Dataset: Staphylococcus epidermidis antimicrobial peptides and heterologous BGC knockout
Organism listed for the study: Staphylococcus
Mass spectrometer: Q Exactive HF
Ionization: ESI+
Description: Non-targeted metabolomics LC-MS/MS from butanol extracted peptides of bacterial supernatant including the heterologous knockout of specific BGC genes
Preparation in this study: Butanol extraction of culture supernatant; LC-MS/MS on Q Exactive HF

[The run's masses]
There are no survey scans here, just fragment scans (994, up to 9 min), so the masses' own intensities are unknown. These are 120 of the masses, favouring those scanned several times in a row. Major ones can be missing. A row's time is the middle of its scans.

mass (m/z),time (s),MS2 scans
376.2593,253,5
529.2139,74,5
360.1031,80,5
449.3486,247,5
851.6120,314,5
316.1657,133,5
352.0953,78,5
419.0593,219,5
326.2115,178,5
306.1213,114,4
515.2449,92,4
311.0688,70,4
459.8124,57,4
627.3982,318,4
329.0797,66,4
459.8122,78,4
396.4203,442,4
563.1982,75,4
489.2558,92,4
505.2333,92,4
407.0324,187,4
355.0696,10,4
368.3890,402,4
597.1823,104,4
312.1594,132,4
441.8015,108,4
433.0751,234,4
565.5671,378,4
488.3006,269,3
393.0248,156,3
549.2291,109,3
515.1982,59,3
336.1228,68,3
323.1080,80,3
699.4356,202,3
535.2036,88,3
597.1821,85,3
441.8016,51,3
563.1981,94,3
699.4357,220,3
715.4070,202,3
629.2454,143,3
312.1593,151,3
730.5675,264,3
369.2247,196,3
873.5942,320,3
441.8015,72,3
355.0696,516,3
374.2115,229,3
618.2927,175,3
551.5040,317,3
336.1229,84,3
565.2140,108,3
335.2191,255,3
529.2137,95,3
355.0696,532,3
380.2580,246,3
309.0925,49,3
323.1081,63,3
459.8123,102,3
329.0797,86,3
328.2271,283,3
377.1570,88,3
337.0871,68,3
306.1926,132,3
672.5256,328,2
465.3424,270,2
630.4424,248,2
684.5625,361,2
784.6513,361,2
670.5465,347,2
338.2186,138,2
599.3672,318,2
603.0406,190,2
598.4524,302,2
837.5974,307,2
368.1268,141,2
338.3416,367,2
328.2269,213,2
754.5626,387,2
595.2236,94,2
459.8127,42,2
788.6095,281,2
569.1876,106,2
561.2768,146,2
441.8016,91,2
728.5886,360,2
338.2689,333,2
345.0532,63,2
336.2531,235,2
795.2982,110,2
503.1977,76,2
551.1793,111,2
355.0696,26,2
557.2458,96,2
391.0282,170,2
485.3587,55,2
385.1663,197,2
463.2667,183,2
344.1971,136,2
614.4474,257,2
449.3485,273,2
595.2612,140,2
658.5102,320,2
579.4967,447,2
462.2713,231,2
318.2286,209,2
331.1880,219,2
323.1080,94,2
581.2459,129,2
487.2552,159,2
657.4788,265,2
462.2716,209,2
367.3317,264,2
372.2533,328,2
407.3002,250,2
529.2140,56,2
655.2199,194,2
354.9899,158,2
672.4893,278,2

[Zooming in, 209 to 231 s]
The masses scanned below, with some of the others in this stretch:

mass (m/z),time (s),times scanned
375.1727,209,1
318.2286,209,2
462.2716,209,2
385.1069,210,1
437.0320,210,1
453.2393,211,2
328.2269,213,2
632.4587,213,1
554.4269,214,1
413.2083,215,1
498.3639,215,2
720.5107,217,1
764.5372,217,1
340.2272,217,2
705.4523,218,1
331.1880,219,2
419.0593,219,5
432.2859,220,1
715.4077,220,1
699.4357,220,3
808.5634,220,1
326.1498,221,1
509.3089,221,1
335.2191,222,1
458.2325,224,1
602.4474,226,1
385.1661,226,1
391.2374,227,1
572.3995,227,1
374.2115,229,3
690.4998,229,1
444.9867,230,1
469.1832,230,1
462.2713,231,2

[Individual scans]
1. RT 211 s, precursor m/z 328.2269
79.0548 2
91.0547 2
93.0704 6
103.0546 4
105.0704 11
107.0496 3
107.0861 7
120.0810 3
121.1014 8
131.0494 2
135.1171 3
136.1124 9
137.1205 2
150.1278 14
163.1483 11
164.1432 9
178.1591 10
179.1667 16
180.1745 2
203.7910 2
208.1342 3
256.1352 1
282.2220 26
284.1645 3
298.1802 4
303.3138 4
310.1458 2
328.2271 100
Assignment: Likely formula C21H29NO2 ([M+H]+, ion C21H30NO2+). Class: Carboxylic acids and derivatives.
Peak assignments:
- 79.0548 = C6H7+
- 91.0547 = C7H7+
- 93.0704 = C7H9+
- 103.0546 = C8H7+
- 105.0704 = C8H9+
- 107.0496 = C7H7O+
- 107.0861 = C8H11+
- 120.0810 = C8H10N+
- 121.1014 = C9H13+
- 131.0494 = C9H7O+
- 135.1171 = C10H15+
- 136.1124 = C9H14N+
- 150.1278 = C10H16N+
- 163.1483 = C12H19+
- 164.1432 = C11H18N+
- 178.1591 = C12H20N+
- 180.1745 = C12H22N+
- 208.1342 = C12H18NO2+
- 282.2220 = C20H28N+
- 284.1645 = C18H22NO2+
- 298.1802 = C19H24NO2+
- 328.2271 = C21H30NO2+ precursor

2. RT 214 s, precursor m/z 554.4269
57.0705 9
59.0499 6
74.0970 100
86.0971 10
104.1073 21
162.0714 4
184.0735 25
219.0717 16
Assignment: Tentative composition C28H60NO9+. This spectrum alone may not be enough to confirm it.
Peak assignments:
- 57.0705 = C4H9+
- 59.0499 = C3H7O+

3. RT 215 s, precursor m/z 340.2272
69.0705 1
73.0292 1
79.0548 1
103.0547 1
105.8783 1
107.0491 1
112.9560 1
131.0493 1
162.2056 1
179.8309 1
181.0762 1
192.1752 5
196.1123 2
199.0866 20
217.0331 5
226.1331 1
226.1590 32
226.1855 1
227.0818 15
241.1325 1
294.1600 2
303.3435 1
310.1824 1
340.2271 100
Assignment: Tentative composition C22H30NO2+.

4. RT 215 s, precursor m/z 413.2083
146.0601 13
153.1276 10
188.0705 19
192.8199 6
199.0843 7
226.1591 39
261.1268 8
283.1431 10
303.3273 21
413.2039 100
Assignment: Small ions: 153.1276 C10H17O+, 146.0601 C9H8NO+. No confident formula. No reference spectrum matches.

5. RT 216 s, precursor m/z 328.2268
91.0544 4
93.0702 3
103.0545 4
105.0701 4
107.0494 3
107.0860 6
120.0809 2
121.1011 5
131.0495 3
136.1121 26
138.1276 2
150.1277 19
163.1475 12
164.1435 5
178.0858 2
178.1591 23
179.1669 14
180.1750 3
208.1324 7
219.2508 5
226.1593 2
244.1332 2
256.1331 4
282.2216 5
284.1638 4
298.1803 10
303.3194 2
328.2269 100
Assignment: Likely formula C21H29NO2 ([M+H]+, ion C21H30NO2+). Class: Carboxylic acids and derivatives.
Peak assignments:
- 91.0544 = C7H7+
- 93.0702 = C7H9+
- 103.0545 = C8H7+
- 105.0701 = C8H9+
- 107.0494 = C7H7O+
- 107.0860 = C8H11+
- 120.0809 = C8H10N+
- 121.1011 = C9H13+
- 131.0495 = C9H7O+
- 136.1121 = C9H14N+
- 138.1276 = C9H16N+
- 150.1277 = C10H16N+
- 164.1435 = C11H18N+
- 178.0858 = C10H12NO2+
- 178.1591 = C12H20N+
- 180.1750 = C12H22N+
- 226.1593 = C16H20N+
- 244.1332 = C15H18NO2+
- 256.1331 = C16H18NO2+
- 282.2216 = C20H28N+
- 298.1803 = C19H24NO2+
- 328.2269 = C21H30NO2+ precursor

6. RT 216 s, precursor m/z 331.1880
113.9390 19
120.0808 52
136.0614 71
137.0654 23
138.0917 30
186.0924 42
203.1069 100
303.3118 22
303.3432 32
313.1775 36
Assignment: Mass differences fit H2O to 313.1775. Small ions: 138.0917 C8H12NO+, 120.0808 C8H10N+. Possible markers: 120.0808 (phenylalanine immonium). No confident formula. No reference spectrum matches.

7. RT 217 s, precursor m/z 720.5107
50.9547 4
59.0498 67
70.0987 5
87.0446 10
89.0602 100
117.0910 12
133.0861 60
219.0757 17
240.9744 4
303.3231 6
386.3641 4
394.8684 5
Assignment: Small ions: 133.0861 C6H13O3+, 117.0910 C6H13O2+, 89.0602 C4H9O2+, 87.0446 C4H7O2+. Possible markers: 133.0861 (polyethylene glycol unit), 89.0602 (polyethylene glycol unit). No confident formula. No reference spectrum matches.

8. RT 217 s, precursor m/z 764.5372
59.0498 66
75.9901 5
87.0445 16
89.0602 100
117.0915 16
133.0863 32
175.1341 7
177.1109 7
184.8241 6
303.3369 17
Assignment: Tentative composition C36H78NO15+.
Peak assignments:
- 59.0498 = C3H7O+
- 87.0445 = C4H7O2+
- 89.0602 = C4H9O2+
- 117.0915 = C6H13O2+
- 133.0863 = C6H13O3+
- 175.1341 = C9H19O3+

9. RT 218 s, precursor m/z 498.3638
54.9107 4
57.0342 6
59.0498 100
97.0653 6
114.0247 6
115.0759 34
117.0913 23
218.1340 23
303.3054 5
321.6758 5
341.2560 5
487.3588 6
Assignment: Likely formula C24H48O9 ([M+NH4]+, ion C24H52NO9+).
Peak assignments:
- 57.0342 = C3H5O+
- 59.0498 = C3H7O+
- 97.0653 = C6H9O+
- 115.0759 = C6H11O2+
- 117.0913 = C6H13O2+
- 303.3054 = C22H39+

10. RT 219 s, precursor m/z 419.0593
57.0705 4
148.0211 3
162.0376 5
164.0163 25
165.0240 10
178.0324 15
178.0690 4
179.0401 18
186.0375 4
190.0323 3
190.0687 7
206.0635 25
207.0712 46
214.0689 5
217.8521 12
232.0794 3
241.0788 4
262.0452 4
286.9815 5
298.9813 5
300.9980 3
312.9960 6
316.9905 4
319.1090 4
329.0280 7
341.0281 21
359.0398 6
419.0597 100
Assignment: Mass differences fit C2H4O2 to 359.0398. Small ions: 57.0705 C4H9+. Candidate ion formulas, none certain: C17H21Cl2N2O4S+, score 0.12. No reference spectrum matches.

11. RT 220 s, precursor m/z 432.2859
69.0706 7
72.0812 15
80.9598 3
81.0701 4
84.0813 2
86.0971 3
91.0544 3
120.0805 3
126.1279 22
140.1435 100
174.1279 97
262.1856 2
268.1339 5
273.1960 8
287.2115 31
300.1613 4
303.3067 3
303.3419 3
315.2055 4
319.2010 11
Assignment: Tentative composition C24H38N3O4+.
Peak assignments:
- 69.0706 = C5H9+
- 72.0812 = C4H10N+
- 126.1279 = C8H16N+
- 140.1435 = C9H18N+
- 174.1279 = C12H16N+
- 273.1960 = C17H25N2O+

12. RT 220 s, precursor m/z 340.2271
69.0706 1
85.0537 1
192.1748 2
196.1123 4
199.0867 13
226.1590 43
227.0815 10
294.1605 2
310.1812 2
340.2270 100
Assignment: Tentative composition C22H30NO2+.
Possible structures for C22H29NO2 [M+H]+ (probability):
- CC(C)(C)c1ccc(CCCNC(Cc2ccccc2)C(=O)O)cc1: 19%
- other: 81%
Peak assignments:
- 192.1748 = C13H22N+
- 196.1123 = C14H14N+
- 226.1590 = C16H20N+
- 310.1812 = C20H24NO2+
- 340.2270 = C22H30NO2+ precursor

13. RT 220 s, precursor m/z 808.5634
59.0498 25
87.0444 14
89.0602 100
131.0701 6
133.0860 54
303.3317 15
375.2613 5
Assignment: Tentative composition C38H82NO16+.
Possible structures for C38H78O16 [M+NH4]+ (probability):
- OCCOCCOCCOCCOCCOCCOCCOCCCCCCCCCCOCCOCCOCCOCCOCCOCCOCCO (in silico): 12%
- CCCCCCCCOCCOCCOCCOCCOCCOCCOCCOCCOCCOCCOCCOCCOCCOCCOCCO: 11%
- other: 77%
Peak assignments:
- 59.0498 = C3H7O+
- 87.0444 = C4H7O2+
- 89.0602 = C4H9O2+
- 131.0701 = C6H11O3+
- 133.0860 = C6H13O3+

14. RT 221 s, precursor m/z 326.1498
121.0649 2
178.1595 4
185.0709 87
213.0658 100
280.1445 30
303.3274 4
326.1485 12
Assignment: Likely formula C18H19N3O3 ([M+H]+, ion C18H20N3O3+).
Possible structures for C18H19N3O3 [M+H]+ (probability):
- CC(C)CC(NC(=O)c1cc2c(cn1)[nH]c1ccccc12)C(=O)O: 22%
- CCC(C)C(NC(=O)c1cc2c(cn1)[nH]c1ccccc12)C(=O)O: 18%
- other: 60%
Peak assignments:
- 185.0709 = C11H9N2O+
- 213.0658 = C12H9N2O2+
- 280.1445 = C17H18N3O+
- 326.1485 = C18H20N3O3+ precursor

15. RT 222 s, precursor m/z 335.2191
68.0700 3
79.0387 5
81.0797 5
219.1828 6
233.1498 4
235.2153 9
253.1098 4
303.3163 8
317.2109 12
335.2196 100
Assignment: Tentative composition C18H32NaO4+. This scan alone may not settle the call.

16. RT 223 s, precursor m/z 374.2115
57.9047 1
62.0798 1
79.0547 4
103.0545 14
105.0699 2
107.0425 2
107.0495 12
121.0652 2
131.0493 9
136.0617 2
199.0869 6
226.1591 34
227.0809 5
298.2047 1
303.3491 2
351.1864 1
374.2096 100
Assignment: Candidate ion formulas, none certain: C25H28NO2+, score 0.86. If C25H28NO2+: fragments: 226.1591 C16H20N+, 131.0493 C9H7O+, 121.0652 C8H9O+, 107.0495 C7H7O+, 105.0699 C8H9+, 103.0545 C8H7+, 79.0547 C6H7+. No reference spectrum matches.

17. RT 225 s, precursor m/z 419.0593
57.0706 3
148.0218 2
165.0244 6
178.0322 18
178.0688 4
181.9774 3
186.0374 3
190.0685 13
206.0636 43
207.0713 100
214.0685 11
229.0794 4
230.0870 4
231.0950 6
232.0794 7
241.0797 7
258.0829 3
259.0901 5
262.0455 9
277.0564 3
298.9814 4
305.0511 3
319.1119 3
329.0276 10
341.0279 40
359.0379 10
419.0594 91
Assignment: Candidate ion formulas, none certain: C17H21Cl2N2O4S+, score 0.09. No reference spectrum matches.

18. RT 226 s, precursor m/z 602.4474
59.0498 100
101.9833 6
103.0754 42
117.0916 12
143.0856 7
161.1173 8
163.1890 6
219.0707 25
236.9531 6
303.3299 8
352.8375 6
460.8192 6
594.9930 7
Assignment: Likely formula C29H60O11 ([M+NH4]+, ion C29H64NO11+).
Possible structures for C29H60O11 [M+NH4]+ (probability):
- CC(O)COC(C)COC(C)COC(C)COC(C)COC(C)COC(C)COC(C)COC(C)COCCO (in silico): 13%
- CC(CO)OCC(C)OCC(C)OCC(C)OCC(C)OCC(C)OCC(C)OCC(C)OCC(C)OCCO (in silico): 9%
- CCOCC(O)COC(C)COC(C)COC(C)COC(C)COC(C)COC(C)COC(C)COC(C)CO: 4%
- other: 74%
Peak assignments:
- 59.0498 = C3H7O+
- 103.0754 = C5H11O2+
- 117.0916 = C6H13O2+
- 143.0856 = C11H11+
- 161.1173 = C8H17O3+

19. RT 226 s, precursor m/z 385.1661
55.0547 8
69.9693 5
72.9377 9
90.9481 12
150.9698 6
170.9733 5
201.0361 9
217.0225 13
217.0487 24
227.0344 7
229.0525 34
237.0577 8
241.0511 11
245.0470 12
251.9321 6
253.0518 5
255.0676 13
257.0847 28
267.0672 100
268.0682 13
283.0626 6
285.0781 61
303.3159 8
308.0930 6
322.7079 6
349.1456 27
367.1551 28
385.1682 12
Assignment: Likely iron adduct ion: FeC18H33O5+. This scan alone may not settle the call.

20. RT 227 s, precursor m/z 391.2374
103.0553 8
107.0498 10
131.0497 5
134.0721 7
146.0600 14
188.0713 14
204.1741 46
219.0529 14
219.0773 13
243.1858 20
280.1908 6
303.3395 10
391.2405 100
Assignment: Tentative composition C25H31N2O2+. This ion alone may not settle the call.

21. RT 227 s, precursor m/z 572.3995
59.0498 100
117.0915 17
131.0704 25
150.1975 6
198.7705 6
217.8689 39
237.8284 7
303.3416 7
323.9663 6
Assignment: Likely formula C27H54O11 ([M+NH4]+, ion C27H58NO11+).
Possible structures for C27H54O11 [M+NH4]+ (probability):
- CC(O)COC(C)COC(C)COC(C)COC(C)COC(C)COC(C)COC(C)COC(C)C(=O)O (in silico): 10%
- CC(O)COC(C)COC(C)COC(C)C(=O)OC(C)COC(C)COC(C)COC(C)COC(C)CO: 8%
- CC(O)COC(C)COC(C)COC(C)COC(C)COC(C)COC(C)COC(C)COCCC(=O)O: 7%
- other: 75%
Peak assignments:
- 59.0498 = C3H7O+
- 117.0915 = C6H13O2+
- 131.0704 = C6H11O3+

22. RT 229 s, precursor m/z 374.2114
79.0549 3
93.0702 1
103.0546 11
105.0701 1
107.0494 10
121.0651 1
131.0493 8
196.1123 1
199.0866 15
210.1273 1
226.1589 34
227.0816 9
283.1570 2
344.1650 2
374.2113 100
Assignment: The ion is C25H28NO2+.
Peak assignments:
- 79.0549 = C6H7+
- 103.0546 = C8H7+
- 107.0494 = C7H7O+
- 131.0493 = C9H7O+
- 196.1123 = C14H14N+
- 226.1589 = C16H20N+
- 344.1650 = C23H22NO2+
- 374.2113 = C25H28NO2+ precursor

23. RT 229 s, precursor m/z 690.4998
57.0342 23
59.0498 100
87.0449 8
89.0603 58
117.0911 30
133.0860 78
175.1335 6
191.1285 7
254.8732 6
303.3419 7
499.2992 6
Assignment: Tentative composition C33H72NO13+.
Peak assignments:
- 57.0342 = C3H5O+
- 59.0498 = C3H7O+
- 87.0449 = C4H7O2+
- 89.0603 = C4H9O2+
- 117.0911 = C6H13O2+
- 133.0860 = C6H13O3+
- 175.1335 = C9H19O3+
- 191.1285 = C9H19O4+

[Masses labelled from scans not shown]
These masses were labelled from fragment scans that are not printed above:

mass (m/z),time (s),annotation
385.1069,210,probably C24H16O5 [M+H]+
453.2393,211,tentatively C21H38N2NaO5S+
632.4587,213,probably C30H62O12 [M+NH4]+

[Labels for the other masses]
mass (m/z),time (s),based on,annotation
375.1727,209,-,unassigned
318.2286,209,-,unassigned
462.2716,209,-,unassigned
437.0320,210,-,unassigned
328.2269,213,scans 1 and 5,probably C21H29NO2 [M+H]+
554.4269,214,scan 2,tentatively C28H60NO9+
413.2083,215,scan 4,unassigned
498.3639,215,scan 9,probably C24H48O9 [M+NH4]+
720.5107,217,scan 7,unassigned
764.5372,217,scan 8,tentatively C36H78NO15+
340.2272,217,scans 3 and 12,tentatively C22H30NO2+
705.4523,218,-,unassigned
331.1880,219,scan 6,unassigned
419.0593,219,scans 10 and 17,unassigned
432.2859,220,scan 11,tentatively C24H38N3O4+
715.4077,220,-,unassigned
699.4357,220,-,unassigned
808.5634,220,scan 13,tentatively C38H82NO16+
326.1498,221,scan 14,probably C18H19N3O3 [M+H]+
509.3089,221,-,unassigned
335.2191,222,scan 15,tentatively C18H32NaO4+
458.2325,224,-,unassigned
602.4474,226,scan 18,probably C29H60O11 [M+NH4]+
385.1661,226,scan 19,probably an iron adduct ion
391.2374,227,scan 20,tentatively C25H31N2O2+
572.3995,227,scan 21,probably C27H54O11 [M+NH4]+
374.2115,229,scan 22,C25H28NO2+
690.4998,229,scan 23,tentatively C33H72NO13+
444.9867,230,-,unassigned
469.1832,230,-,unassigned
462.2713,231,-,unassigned